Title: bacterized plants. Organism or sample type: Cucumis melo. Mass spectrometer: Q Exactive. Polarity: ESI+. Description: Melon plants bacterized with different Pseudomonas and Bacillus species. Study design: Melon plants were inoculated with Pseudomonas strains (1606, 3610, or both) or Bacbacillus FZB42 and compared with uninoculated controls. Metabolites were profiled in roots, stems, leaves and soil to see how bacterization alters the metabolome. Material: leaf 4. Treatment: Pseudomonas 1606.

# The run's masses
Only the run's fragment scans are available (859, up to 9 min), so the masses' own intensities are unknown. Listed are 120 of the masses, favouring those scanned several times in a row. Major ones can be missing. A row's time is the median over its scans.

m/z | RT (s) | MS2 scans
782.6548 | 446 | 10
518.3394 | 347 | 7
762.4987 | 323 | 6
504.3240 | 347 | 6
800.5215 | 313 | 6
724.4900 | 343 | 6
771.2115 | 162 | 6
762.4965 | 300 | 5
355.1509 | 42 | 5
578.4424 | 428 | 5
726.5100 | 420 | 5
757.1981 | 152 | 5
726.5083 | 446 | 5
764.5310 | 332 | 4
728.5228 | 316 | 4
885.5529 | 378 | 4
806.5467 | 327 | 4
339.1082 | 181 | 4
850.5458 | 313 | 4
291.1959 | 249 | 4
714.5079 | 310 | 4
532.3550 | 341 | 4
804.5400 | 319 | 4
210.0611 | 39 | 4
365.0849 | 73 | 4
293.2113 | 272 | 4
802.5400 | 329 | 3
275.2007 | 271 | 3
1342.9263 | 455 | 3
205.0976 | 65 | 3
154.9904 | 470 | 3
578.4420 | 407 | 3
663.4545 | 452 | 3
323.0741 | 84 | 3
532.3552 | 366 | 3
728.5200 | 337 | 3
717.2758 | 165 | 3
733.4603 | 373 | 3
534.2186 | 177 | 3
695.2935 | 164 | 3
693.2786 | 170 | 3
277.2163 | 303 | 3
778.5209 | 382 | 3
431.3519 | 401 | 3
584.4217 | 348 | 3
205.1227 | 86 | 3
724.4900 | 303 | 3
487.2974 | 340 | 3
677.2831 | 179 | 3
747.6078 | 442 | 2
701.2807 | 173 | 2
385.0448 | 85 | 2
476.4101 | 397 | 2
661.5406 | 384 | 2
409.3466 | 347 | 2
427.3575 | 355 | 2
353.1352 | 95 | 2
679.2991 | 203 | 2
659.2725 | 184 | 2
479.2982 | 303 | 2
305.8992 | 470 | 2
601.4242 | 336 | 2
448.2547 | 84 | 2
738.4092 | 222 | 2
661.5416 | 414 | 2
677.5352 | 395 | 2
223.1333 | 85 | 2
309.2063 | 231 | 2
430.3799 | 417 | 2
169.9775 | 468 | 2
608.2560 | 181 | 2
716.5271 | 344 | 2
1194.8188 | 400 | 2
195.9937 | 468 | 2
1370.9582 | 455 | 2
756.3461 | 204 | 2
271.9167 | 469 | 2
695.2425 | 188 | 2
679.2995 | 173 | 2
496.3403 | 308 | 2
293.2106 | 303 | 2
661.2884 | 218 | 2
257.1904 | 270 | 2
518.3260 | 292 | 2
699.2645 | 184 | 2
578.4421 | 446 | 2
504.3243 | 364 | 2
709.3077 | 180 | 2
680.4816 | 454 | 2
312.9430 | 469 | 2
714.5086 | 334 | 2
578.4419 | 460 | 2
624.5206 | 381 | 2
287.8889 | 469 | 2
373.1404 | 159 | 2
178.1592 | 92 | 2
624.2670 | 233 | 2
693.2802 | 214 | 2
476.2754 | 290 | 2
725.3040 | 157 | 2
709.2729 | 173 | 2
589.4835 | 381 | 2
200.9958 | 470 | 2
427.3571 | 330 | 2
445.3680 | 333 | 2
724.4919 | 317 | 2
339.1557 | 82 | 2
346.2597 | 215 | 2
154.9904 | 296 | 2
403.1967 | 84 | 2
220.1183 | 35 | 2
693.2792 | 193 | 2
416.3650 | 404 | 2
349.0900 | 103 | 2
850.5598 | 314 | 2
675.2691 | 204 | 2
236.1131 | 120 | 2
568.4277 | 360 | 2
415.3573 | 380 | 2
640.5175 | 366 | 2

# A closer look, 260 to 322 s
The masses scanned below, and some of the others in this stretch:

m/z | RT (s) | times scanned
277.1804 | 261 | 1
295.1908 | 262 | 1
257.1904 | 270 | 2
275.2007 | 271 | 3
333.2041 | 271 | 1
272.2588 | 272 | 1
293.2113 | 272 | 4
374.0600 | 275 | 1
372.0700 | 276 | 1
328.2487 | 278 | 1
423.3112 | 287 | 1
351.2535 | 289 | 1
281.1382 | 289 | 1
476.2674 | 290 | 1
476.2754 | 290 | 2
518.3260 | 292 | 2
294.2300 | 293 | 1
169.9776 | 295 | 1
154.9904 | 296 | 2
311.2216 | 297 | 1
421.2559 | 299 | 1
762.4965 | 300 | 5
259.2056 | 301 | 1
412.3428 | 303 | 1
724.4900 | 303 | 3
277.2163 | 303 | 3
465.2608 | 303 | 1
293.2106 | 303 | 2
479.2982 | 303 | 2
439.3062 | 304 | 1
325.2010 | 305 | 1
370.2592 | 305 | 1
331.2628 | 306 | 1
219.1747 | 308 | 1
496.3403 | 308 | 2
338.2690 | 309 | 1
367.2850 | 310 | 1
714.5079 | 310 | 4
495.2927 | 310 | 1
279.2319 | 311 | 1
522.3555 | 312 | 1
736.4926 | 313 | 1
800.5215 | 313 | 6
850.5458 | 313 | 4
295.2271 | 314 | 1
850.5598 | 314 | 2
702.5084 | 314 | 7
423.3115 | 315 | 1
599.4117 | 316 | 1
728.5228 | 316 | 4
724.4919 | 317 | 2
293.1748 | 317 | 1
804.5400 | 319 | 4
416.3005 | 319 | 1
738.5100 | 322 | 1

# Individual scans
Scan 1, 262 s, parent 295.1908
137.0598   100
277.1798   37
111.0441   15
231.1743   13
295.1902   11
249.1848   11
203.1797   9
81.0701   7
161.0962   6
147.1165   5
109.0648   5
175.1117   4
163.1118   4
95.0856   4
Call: Ion formula C17H27O4+; adduct and structure open. Estimated probability 0.99.
Peak assignments: 81.0701 = C6H9+ | 95.0856 = C7H11+ | 109.0648 = C7H9O+ | 111.0441 = C6H7O2+ | 137.0598 = C8H9O2+ | 147.1165 = C11H15+ | 161.0962 = C11H13O+ | 163.1118 = C11H15O+ | 175.1117 = C12H15O+ | 203.1797 = C15H23+ (C2H4O4 lost) | 231.1743 = C16H23O+ (CH2O2 + H2O lost) | 249.1848 = C16H25O2+ (CH2O2 lost) | 277.1798 = C17H25O3+ (H2O lost) | 295.1902 = C17H27O4+ (precursor)

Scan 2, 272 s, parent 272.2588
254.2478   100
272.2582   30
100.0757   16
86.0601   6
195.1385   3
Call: C16H34NO2+; most likely C16H33NO2 as [M+H]+. No structure assigned. Estimated probability 0.81.
Peak assignments: 86.0601 = C4H8NO+ | 100.0757 = C5H10NO+ | 254.2478 = C16H32NO+ (H2O lost) | 272.2582 = C16H34NO2+ (precursor)
Structure candidates for C16H33NO2 [M+H]+, most likely first: CCCCCCCCCCCCN1CCOC(O)C1 (in silico) (0.11) | none of these (0.89)

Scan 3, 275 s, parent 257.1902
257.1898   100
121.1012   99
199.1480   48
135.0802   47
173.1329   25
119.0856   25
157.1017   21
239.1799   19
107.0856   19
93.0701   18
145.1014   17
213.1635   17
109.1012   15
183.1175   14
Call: Ion formula C18H25O+; adduct and structure open. Estimated probability 1.00. Likely class: Prenol lipids.
Peak assignments: 93.0701 = C7H9+ | 107.0856 = C8H11+ | 109.1012 = C8H13+ | 119.0856 = C9H11+ | 121.1012 = C9H13+ | 135.0802 = C9H11O+ | 145.1014 = C11H13+ | 157.1017 = C12H13+ | 173.1329 = C13H17+ (C5H8O lost) | 183.1175 = C14H15+ (C4H10O lost) | 199.1480 = C15H19+ (C3H6O lost) | 213.1635 = C16H21+ (C2H4O lost) | 239.1799 = C18H23+ (H2O lost) | 257.1898 = C18H25O+ (precursor)

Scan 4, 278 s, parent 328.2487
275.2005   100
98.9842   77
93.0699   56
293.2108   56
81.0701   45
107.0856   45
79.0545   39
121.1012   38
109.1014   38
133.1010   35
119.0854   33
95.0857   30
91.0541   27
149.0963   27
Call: C18H34NO4+; most likely C18H30O4 as [M+NH4]+. No structure assigned. Estimated probability 0.95.
Peak assignments: 79.0545 = C6H7+ | 81.0701 = C6H9+ | 91.0541 = C7H7+ | 93.0699 = C7H9+ | 95.0857 = C7H11+ | 107.0856 = C8H11+ | 109.1014 = C8H13+ | 119.0854 = C9H11+ | 121.1012 = C9H13+ | 133.1010 = C10H13+ | 149.0963 = C10H13O+ | 275.2005 = C18H27O2+ (2 H2O + NH3 lost) | 293.2108 = C18H29O3+ (H2O + NH3 lost)

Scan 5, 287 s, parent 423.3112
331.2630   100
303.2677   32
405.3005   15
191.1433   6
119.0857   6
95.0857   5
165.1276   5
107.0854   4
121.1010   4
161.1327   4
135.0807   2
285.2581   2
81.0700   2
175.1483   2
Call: Ion formula C25H43O5+; adduct and structure open. Estimated probability 0.99.
Peak assignments: 95.0857 = C7H11+ | 107.0854 = C8H11+ | 119.0857 = C9H11+ | 121.1010 = C9H13+ | 165.1276 = C11H17O+ | 191.1433 = C13H19O+ | 303.2677 = C21H35O+ | 331.2630 = C22H35O2+ (C3H8O3 lost) | 405.3005 = C25H41O4+ (H2O lost)

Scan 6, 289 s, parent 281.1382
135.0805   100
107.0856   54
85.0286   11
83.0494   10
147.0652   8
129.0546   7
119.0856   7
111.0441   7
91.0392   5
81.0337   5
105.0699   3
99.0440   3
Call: Ion formula C15H21O5+; adduct and structure open. Estimated probability 0.99.
Peak assignments: 81.0337 = C5H5O+ | 83.0494 = C5H7O+ | 85.0286 = C4H5O2+ | 91.0392 = C3H7O3+ | 107.0856 = C8H11+ | 111.0441 = C6H7O2+ | 119.0856 = C9H11+ | 129.0546 = C6H9O3+ | 135.0805 = C9H11O+ | 147.0652 = C6H11O4+
Structure candidates for C15H22O6 [M+H-H2O]+, most likely first: Cc1ccc(C2OC(CO)C(O)C(C(O)CO)O2)cc1C (0.09) | Cc1ccc(C2OCC(O)C(C(O)C(O)CO)O2)c(C)c1 (0.05) | none of these (0.86)

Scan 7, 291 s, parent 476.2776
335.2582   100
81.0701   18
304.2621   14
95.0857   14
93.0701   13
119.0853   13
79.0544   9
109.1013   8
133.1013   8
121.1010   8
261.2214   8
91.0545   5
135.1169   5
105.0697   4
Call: Fragments are those of a lysophosphatidylethanolamine. Mass fits LPE 18:3, C23H42NO7P, as [M+H]+.
Peak assignments: 79.0544 = C6H7+ | 81.0701 = C6H9+ | 91.0545 = C7H7+ | 93.0701 = C7H9+ | 95.0857 = C7H11+ | 105.0697 = C8H9+ | 109.1013 = C8H13+ | 119.0853 = C9H11+ | 121.1010 = C9H13+ | 133.1013 = C10H13+ | 135.1169 = C10H15+ | 261.2214 = C18H29O+ | 335.2582 = C21H35O3+

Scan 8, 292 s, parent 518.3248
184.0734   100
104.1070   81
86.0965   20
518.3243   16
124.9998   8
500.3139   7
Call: Lipid: LPC 18:3 (C26H48NO7P, [M+H]+).
Peak assignments: 86.0965 = C5H12N+ | 104.1070 = C5H14NO+ | 124.9998 = C2H6O4P+ | 184.0734 = C5H15NO4P+ | 500.3139 = C26H47NO6P+ (H2O lost) | 518.3243 = C26H49NO7P+ (precursor)

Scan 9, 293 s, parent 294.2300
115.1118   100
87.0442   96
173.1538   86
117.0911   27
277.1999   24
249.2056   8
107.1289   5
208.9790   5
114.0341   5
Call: By mass alone: 115.1118 C7H15O+, 87.0442 C4H7O2+.

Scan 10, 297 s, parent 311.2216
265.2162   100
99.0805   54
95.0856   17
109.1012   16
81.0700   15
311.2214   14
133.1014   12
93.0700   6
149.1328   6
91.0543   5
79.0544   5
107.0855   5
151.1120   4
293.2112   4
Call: C18H31O4+; most likely C18H30O4 as [M+H]+. No structure assigned. Estimated probability 0.71.
Peak assignments: 79.0544 = C6H7+ | 81.0700 = C6H9+ | 91.0543 = C7H7+ | 93.0700 = C7H9+ | 95.0856 = C7H11+ | 99.0805 = C6H11O+ | 107.0855 = C8H11+ | 109.1012 = C8H13+ | 133.1014 = C10H13+ | 149.1328 = C11H17+ | 151.1120 = C10H15O+ | 265.2162 = C17H29O2+ (CH2O2 lost) | 293.2112 = C18H29O3+ (H2O lost) | 311.2214 = C18H31O4+ (precursor)

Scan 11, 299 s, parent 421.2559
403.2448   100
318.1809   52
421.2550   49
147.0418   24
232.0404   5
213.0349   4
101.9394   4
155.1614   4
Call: Best ion formula, uncertain: C22H38NaO6+. Another ion of the same compound would help confirm this. Estimated probability 0.73.
Peak assignments: 147.0418 = C7H8NaO2+ | 318.1809 = C17H27NaO4+• | 403.2448 = C22H36NaO5+ (H2O lost) | 421.2550 = C22H38NaO6+ (precursor)

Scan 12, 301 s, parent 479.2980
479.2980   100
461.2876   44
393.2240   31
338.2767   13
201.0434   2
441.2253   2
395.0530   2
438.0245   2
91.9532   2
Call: C25H44NaO7+; most likely C25H44O7 as [M+Na]+. No structure assigned. This scan alone may not settle the call. Estimated probability 0.88.
Peak assignments: 393.2240 = C20H34NaO6+ (C5H10O lost) | 461.2876 = C25H42NaO6+ (H2O lost) | 479.2980 = C25H44NaO7+ (precursor)

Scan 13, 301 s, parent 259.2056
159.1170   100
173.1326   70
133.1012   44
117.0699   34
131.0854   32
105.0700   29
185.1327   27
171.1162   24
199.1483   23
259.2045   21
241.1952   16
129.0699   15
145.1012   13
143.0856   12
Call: Ion formula C18H27O+; adduct and structure open. Estimated probability 1.00. Likely class: Fatty Acyls.
Peak assignments: 105.0700 = C8H9+ | 117.0699 = C9H9+ | 129.0699 = C10H9+ | 131.0854 = C10H11+ | 133.1012 = C10H13+ | 143.0856 = C11H11+ | 145.1012 = C11H13+ | 159.1170 = C12H15+ | 171.1162 = C13H15+ (C5H12O lost) | 173.1326 = C13H17+ (C5H10O lost) | 185.1327 = C14H17+ (C4H10O lost) | 199.1483 = C15H19+ (C3H8O lost) | 241.1952 = C18H25+ (H2O lost) | 259.2045 = C18H27O+ (precursor)

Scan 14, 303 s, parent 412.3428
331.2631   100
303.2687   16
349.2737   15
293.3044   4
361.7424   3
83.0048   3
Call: C24H46NO4+; most likely C24H42O4 as [M+NH4]+. No structure assigned. Estimated probability 0.95.
Peak assignments: 303.2687 = C21H35O+ | 331.2631 = C22H35O2+ | 349.2737 = C22H37O3+

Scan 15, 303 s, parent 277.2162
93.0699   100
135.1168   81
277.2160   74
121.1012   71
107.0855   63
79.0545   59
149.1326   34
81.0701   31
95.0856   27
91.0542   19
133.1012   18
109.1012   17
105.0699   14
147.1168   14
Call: Ion formula C18H29O2+; adduct and structure open. Estimated probability 1.00.
Peak assignments: 79.0545 = C6H7+ | 81.0701 = C6H9+ | 91.0542 = C7H7+ | 93.0699 = C7H9+ | 95.0856 = C7H11+ | 105.0699 = C8H9+ | 107.0855 = C8H11+ | 109.1012 = C8H13+ | 121.1012 = C9H13+ | 133.1012 = C10H13+ | 135.1168 = C10H15+ | 147.1168 = C11H15+ | 149.1326 = C11H17+ | 277.2160 = C18H29O2+ (precursor)

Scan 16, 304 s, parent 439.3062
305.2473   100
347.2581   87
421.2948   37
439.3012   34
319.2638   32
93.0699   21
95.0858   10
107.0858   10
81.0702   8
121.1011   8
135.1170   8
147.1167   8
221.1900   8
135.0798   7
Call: Ion formula C25H43O6+; adduct and structure open. Estimated probability 0.99.
Peak assignments: 81.0702 = C6H9+ | 93.0699 = C7H9+ | 95.0858 = C7H11+ | 107.0858 = C8H11+ | 121.1011 = C9H13+ | 135.0798 = C9H11O+ | 135.1170 = C10H15+ | 147.1167 = C11H15+ | 221.1900 = C15H25O+ | 305.2473 = C20H33O2+ | 319.2638 = C21H35O2+ | 347.2581 = C22H35O3+ (C3H8O3 lost) | 421.2948 = C25H41O5+ (H2O lost) | 439.3012 = C25H43O6+ (precursor)

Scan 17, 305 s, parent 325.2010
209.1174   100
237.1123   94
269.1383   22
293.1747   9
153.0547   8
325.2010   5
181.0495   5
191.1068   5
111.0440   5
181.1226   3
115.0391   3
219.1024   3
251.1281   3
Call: Best ion formula, uncertain: C18H29O5+. Estimated probability 0.84.
Peak assignments: 111.0440 = C6H7O2+ | 153.0547 = C8H9O3+ | 181.0495 = C9H9O4+ | 191.1068 = C12H15O2+ | 209.1174 = C12H17O3+ | 237.1123 = C13H17O4+ (C5H12O lost) | 269.1383 = C14H21O5+ (C4H8 lost) | 293.1747 = C17H25O4+ (CH4O lost) | 325.2010 = C18H29O5+ (precursor)

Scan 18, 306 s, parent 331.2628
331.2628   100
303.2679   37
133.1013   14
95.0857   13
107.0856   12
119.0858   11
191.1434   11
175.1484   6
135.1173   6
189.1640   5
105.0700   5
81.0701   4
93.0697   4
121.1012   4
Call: Ion formula C22H35O2+; adduct and structure open. Estimated probability 1.00.
Peak assignments: 81.0701 = C6H9+ | 93.0697 = C7H9+ | 95.0857 = C7H11+ | 105.0700 = C8H9+ | 107.0856 = C8H11+ | 119.0858 = C9H11+ | 121.1012 = C9H13+ | 133.1013 = C10H13+ | 135.1173 = C10H15+ | 175.1484 = C13H19+ | 189.1640 = C14H21+ | 191.1434 = C13H19O+ | 303.2679 = C21H35O+ (CO lost) | 331.2628 = C22H35O2+ (precursor)

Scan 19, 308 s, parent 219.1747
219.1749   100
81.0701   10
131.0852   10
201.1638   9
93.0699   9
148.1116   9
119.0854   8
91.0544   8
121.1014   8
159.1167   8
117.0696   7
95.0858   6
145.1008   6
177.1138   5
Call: Ion formula C15H23O+; adduct and structure open. Estimated probability 1.00.
Peak assignments: 81.0701 = C6H9+ | 91.0544 = C7H7+ | 93.0699 = C7H9+ | 95.0858 = C7H11+ | 117.0696 = C9H9+ | 119.0854 = C9H11+ | 121.1014 = C9H13+ (C6H10O lost) | 131.0852 = C10H11+ (C5H12O lost) | 145.1008 = C11H13+ (C4H10O lost) | 159.1167 = C12H15+ (C3H8O lost) | 201.1638 = C15H21+ (H2O lost) | 219.1749 = C15H23O+ (precursor)

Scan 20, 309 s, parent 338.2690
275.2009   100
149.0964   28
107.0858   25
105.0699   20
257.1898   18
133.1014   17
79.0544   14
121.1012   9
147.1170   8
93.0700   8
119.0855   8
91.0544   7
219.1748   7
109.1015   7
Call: Ion formula C20H36NO3+; adduct and structure open. Estimated probability 0.99.
Peak assignments: 79.0544 = C6H7+ | 91.0544 = C7H7+ | 93.0700 = C7H9+ | 105.0699 = C8H9+ | 107.0858 = C8H11+ | 109.1015 = C8H13+ | 119.0855 = C9H11+ | 121.1012 = C9H13+ | 133.1014 = C10H13+ | 147.1170 = C11H15+ | 149.0964 = C10H13O+ | 219.1748 = C15H23O+ | 257.1898 = C18H25O+ | 275.2009 = C18H27O2+

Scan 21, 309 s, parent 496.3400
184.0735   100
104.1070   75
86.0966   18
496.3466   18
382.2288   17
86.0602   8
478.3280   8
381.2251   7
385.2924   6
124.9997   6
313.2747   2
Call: Fragments are those of a lysophosphatidylcholine. Mass fits LPC 16:0, C24H50NO7P, as [M+H]+.
Peak assignments: 86.0602 = C4H8NO+ | 86.0966 = C5H12N+ | 104.1070 = C5H14NO+ | 124.9997 = C2H6O4P+ | 184.0735 = C5H15NO4P+ | 478.3280 = C24H49NO6P+ (H2O lost)

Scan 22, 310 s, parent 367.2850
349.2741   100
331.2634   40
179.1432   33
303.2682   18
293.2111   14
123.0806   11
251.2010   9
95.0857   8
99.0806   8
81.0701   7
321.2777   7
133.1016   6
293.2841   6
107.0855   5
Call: Level 3: related to FA 18:2;O, with +C4H6O (+70.0419 Da). So [M+H]+ of C22H38O4. The scaffold is a hypothesis.
Peak assignments: 81.0701 = C6H9+ | 95.0857 = C7H11+ | 99.0806 = C6H11O+ | 107.0855 = C8H11+ | 133.1016 = C10H13+ | 179.1432 = C12H19O+ | 251.2010 = C16H27O2+ | 293.2111 = C18H29O3+ (C4H10O lost) | 303.2682 = C21H35O+ (CH2O2 + H2O lost) | 321.2777 = C21H37O2+ (CH2O2 lost) | 331.2634 = C22H35O2+ (2 H2O lost) | 349.2741 = C22H37O3+ (H2O lost)

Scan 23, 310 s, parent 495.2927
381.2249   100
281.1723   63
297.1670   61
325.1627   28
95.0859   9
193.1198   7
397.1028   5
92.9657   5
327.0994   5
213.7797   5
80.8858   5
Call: Candidate ion formulas, none certain: C25H44NaO8+ 0.51. The first would be C25H44O8 as [M+Na]+. If C25H44NaO8+: peaks explained: 381.2249 C19H34NaO6+, 325.1627 C15H26NaO6+, 297.1670 C14H26NaO5+, 281.1723 C14H26NaO4+, 193.1198 C10H18NaO2+, 95.0859 C7H11+.

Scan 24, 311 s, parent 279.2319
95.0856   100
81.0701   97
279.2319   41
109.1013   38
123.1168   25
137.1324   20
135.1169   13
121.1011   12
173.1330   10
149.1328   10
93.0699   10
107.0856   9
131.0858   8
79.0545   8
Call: [M+H]+ of FA 18:3, C18H30O2; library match, given at the level the spectrum supports. (fatty acid).
Peak assignments: 79.0545 = C6H7+ | 81.0701 = C6H9+ | 93.0699 = C7H9+ | 95.0856 = C7H11+ | 107.0856 = C8H11+ | 109.1013 = C8H13+ | 121.1011 = C9H13+ | 123.1168 = C9H15+ | 131.0858 = C10H11+ | 135.1169 = C10H15+ | 137.1324 = C10H17+ | 149.1328 = C11H17+ | 279.2319 = C18H31O2+ (precursor)

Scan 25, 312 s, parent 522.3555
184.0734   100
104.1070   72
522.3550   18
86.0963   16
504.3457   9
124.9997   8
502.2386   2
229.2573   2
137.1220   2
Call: Fragments are those of a lysophosphatidylcholine. Mass fits LPC 18:1, C26H52NO7P, as [M+H]+.
Peak assignments: 86.0963 = C5H12N+ | 104.1070 = C5H14NO+ | 124.9997 = C2H6O4P+ | 184.0734 = C5H15NO4P+ | 504.3457 = C26H51NO6P+ (H2O lost) | 522.3550 = C26H53NO7P+ (precursor)

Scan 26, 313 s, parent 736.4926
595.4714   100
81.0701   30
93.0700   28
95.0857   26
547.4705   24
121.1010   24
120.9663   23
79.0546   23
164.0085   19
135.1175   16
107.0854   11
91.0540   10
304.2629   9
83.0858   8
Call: Ion formula C41H71NO8P+; adduct and structure open. Estimated probability 1.00. Likely class: Glycerophospholipids.
Peak assignments: 79.0546 = C6H7+ | 81.0701 = C6H9+ | 83.0858 = C6H11+ | 91.0540 = C7H7+ | 93.0700 = C7H9+ | 95.0857 = C7H11+ | 107.0854 = C8H11+ | 121.1010 = C9H13+ | 135.1175 = C10H15+ | 304.2629 = C20H34NO+ | 547.4705 = C35H63O4+ | 595.4714 = C39H63O4+

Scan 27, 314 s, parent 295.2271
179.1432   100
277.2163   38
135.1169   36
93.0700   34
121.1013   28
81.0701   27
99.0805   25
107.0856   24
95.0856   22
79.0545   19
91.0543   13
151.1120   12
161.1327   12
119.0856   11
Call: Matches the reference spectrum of FA 18:3;O: C18H30O3, ion [M+H]+. Compound class: fatty acid.
Peak assignments: 79.0545 = C6H7+ | 81.0701 = C6H9+ | 91.0543 = C7H7+ | 93.0700 = C7H9+ | 95.0856 = C7H11+ | 99.0805 = C6H11O+ | 107.0856 = C8H11+ | 119.0856 = C9H11+ | 121.1013 = C9H13+ | 135.1169 = C10H15+ | 151.1120 = C10H15O+ | 161.1327 = C12H17+ | 179.1432 = C12H19O+ | 277.2163 = C18H29O2+ (H2O lost)

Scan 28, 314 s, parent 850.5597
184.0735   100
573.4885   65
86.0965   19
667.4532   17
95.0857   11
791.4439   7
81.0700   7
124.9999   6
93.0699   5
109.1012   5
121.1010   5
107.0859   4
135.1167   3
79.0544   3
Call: Best ion formula, uncertain: C47H81NO10P+. The call may need more than this one scan. Estimated probability 0.68.
Peak assignments: 81.0700 = C6H9+ | 86.0965 = C5H12N+ | 93.0699 = C7H9+ | 95.0857 = C7H11+ | 107.0859 = C8H11+ | 109.1012 = C8H13+ | 121.1010 = C9H13+ | 124.9999 = C2H6O4P+ | 184.0735 = C5H15NO4P+ | 573.4885 = C37H65O4+ | 667.4532 = C34H68O10P+

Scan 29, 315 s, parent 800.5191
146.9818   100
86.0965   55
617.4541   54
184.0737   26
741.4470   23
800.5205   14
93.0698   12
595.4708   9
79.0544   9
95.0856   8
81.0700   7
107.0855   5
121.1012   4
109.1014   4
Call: C44H76NNaO8P+; most likely C44H76NO8P as [M+Na]+. No structure assigned. Estimated probability 0.94. Likely class: Glycerophospholipids.
Peak assignments: 79.0544 = C6H7+ | 81.0700 = C6H9+ | 86.0965 = C5H12N+ | 93.0698 = C7H9+ | 95.0856 = C7H11+ | 107.0855 = C8H11+ | 121.1012 = C9H13+ | 146.9818 = C2H5NaO4P+ | 741.4470 = C41H67NaO8P+ (C3H9N lost) | 800.5205 = C44H76NNaO8P+ (precursor)

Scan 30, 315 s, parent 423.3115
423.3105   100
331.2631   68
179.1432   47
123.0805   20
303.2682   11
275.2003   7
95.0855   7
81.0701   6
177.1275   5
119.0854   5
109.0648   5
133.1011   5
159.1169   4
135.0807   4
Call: Ion formula C25H43O5+; adduct and structure open. Estimated probability 0.97.
Peak assignments: 81.0701 = C6H9+ | 95.0855 = C7H11+ | 109.0648 = C7H9O+ | 119.0854 = C9H11+ | 123.0805 = C8H11O+ | 133.1011 = C10H13+ | 135.0807 = C9H11O+ | 159.1169 = C12H15+ | 177.1275 = C12H17O+ | 179.1432 = C12H19O+ | 275.2003 = C18H27O2+ | 303.2682 = C21H35O+ | 331.2631 = C22H35O2+ (C3H8O3 lost) | 423.3105 = C25H43O5+ (precursor)

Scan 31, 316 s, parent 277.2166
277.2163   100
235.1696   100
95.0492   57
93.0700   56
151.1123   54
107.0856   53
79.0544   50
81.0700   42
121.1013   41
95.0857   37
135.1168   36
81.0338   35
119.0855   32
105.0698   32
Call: Ion formula C18H29O2+; adduct and structure open. Estimated probability 1.00.
Peak assignments: 79.0544 = C6H7+ | 81.0338 = C5H5O+ | 81.0700 = C6H9+ | 93.0700 = C7H9+ | 95.0492 = C6H7O+ | 95.0857 = C7H11+ | 105.0698 = C8H9+ | 107.0856 = C8H11+ | 119.0855 = C9H11+ | 121.1013 = C9H13+ | 135.1168 = C10H15+ | 151.1123 = C10H15O+ | 235.1696 = C15H23O2+ (C3H6 lost) | 277.2163 = C18H29O2+ (precursor)

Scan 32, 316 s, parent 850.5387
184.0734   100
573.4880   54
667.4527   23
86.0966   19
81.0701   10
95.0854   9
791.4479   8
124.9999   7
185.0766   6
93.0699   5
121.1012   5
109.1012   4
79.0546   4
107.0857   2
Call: [M+H]+ of PC 42:12, C50H76NO8P (rule-based lipid annotation).
Peak assignments: 79.0546 = C6H7+ | 81.0701 = C6H9+ | 86.0966 = C5H12N+ | 93.0699 = C7H9+ | 95.0854 = C7H11+ | 109.1012 = C8H13+ | 121.1012 = C9H13+ | 124.9999 = C2H6O4P+ | 184.0734 = C5H15NO4P+ | 573.4880 = C37H65O4+ | 667.4527 = C48H59O2+

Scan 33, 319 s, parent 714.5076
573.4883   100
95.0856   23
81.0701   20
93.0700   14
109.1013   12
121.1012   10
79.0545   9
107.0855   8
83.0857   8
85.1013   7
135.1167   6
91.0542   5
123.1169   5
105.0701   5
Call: Level 3: PE 34:3 | C39H72NO8P | [M+H]+. Only the total of carbons and double bonds is known.
Peak assignments: 79.0545 = C6H7+ | 81.0701 = C6H9+ | 83.0857 = C6H11+ | 85.1013 = C6H13+ | 91.0542 = C7H7+ | 93.0700 = C7H9+ | 95.0856 = C7H11+ | 105.0701 = C8H9+ | 107.0855 = C8H11+ | 109.1013 = C8H13+ | 121.1012 = C9H13+ | 123.1169 = C9H15+ | 135.1167 = C10H15+ | 573.4883 = C37H65O4+

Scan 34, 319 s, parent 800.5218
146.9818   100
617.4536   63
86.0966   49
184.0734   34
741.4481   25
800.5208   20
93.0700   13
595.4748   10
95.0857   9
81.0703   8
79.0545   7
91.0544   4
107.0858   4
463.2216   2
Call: C44H76NNaO8P+; most likely C44H76NO8P as [M+Na]+. No structure assigned. Estimated probability 0.95. Likely class: Glycerophospholipids.
Peak assignments: 79.0545 = C6H7+ | 81.0703 = C6H9+ | 86.0966 = C5H12N+ | 93.0700 = C7H9+ | 95.0857 = C7H11+ | 146.9818 = C2H5NaO4P+ | 741.4481 = C41H67NaO8P+ (C3H9N lost) | 800.5208 = C44H76NNaO8P+ (precursor)

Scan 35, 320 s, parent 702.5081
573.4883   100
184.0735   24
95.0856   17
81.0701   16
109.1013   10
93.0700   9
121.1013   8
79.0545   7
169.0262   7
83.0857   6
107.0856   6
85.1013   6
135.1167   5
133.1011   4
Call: Ion formula C38H73NO8P+; adduct and structure open. Estimated probability 0.99. Likely class: Glycerophospholipids.
Peak assignments: 79.0545 = C6H7+ | 81.0701 = C6H9+ | 83.0857 = C6H11+ | 85.1013 = C6H13+ | 93.0700 = C7H9+ | 95.0856 = C7H11+ | 107.0856 = C8H11+ | 109.1013 = C8H13+ | 121.1013 = C9H13+ | 135.1167 = C10H15+ | 169.0262 = C4H10O5P+ | 184.0735 = C5H15NO4P+ | 573.4883 = C37H65O4+

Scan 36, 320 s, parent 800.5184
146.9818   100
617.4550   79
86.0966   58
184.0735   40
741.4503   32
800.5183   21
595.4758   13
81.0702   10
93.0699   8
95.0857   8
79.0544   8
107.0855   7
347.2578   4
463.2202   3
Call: C44H76NNaO8P+; most likely C44H76NO8P as [M+Na]+. No structure assigned. Estimated probability 0.95.
Peak assignments: 79.0544 = C6H7+ | 81.0702 = C6H9+ | 86.0966 = C5H12N+ | 93.0699 = C7H9+ | 95.0857 = C7H11+ | 107.0855 = C8H11+ | 146.9818 = C2H5NaO4P+ | 347.2578 = C22H35O3+ | 595.4758 = C42H61NO+• | 800.5183 = C44H76NNaO8P+ (precursor)

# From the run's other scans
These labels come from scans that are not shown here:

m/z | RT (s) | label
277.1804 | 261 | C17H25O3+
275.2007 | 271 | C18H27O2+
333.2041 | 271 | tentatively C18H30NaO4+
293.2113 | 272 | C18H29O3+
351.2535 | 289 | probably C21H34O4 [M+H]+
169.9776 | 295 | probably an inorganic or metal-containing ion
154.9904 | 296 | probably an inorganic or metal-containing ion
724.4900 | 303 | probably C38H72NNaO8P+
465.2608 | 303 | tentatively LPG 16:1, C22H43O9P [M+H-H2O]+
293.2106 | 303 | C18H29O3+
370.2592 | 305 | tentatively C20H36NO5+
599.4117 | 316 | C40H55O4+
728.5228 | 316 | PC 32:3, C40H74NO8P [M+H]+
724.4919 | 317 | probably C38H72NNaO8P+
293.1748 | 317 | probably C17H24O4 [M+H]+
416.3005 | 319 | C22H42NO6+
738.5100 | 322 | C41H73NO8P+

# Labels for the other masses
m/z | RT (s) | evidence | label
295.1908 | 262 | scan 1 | C17H27O4+
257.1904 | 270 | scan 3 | C18H25O+
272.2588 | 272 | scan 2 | probably C16H33NO2 [M+H]+
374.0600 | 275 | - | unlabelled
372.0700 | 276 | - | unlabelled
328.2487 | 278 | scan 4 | probably C18H30O4 [M+NH4]+
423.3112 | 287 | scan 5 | C25H43O5+
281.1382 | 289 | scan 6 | C15H21O5+
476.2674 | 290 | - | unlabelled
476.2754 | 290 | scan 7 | LPE 18:3, C23H42NO7P [M+H]+
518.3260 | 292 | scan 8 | LPC 18:3, C26H48NO7P [M+H]+
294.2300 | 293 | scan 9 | unlabelled
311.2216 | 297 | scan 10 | probably C18H30O4 [M+H]+
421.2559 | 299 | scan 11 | tentatively C22H38NaO6+
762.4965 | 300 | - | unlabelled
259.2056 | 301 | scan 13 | C18H27O+
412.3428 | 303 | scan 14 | probably C24H42O4 [M+NH4]+
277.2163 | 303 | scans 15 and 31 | C18H29O2+
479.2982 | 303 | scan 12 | probably C25H44O7 [M+Na]+
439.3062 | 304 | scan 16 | C25H43O6+
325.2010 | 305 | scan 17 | tentatively C18H29O5+
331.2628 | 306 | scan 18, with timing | probably [M+H-2H2O]+ of the molecule that gives 367.2850 (C22H38O4)
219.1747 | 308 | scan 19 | C15H23O+
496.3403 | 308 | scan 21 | LPC 16:0, C24H50NO7P [M+H]+
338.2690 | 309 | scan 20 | C20H36NO3+
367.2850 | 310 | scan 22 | probably C22H38O4 [M+H]+
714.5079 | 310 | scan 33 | PE 34:3, C39H72NO8P [M+H]+
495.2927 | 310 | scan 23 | unlabelled
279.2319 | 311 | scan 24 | putatively FA 18:3, C18H30O2 [M+H]+
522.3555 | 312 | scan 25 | LPC 18:1, C26H52NO7P [M+H]+
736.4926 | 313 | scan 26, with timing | C41H71NO8P+, though it may just be [M+Na]+ of the molecule that gives 714.5079 (PE 34:3)
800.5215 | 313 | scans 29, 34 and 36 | probably C44H76NO8P [M+Na]+
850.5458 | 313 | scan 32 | PC 42:12, C50H76NO8P [M+H]+
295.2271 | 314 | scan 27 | putatively FA 18:3;O, C18H30O3 [M+H]+
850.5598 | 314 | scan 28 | tentatively C47H81NO10P+
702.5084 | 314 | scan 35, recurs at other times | C38H73NO8P+ (perhaps background, or a peak's tail)
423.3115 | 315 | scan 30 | C25H43O5+
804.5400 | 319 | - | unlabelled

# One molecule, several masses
- At 310 s, 2 masses probably come from one molecule, C22H38O4: 367.2850 [M+H]+ and 331.2628 [M+H-2H2O]+.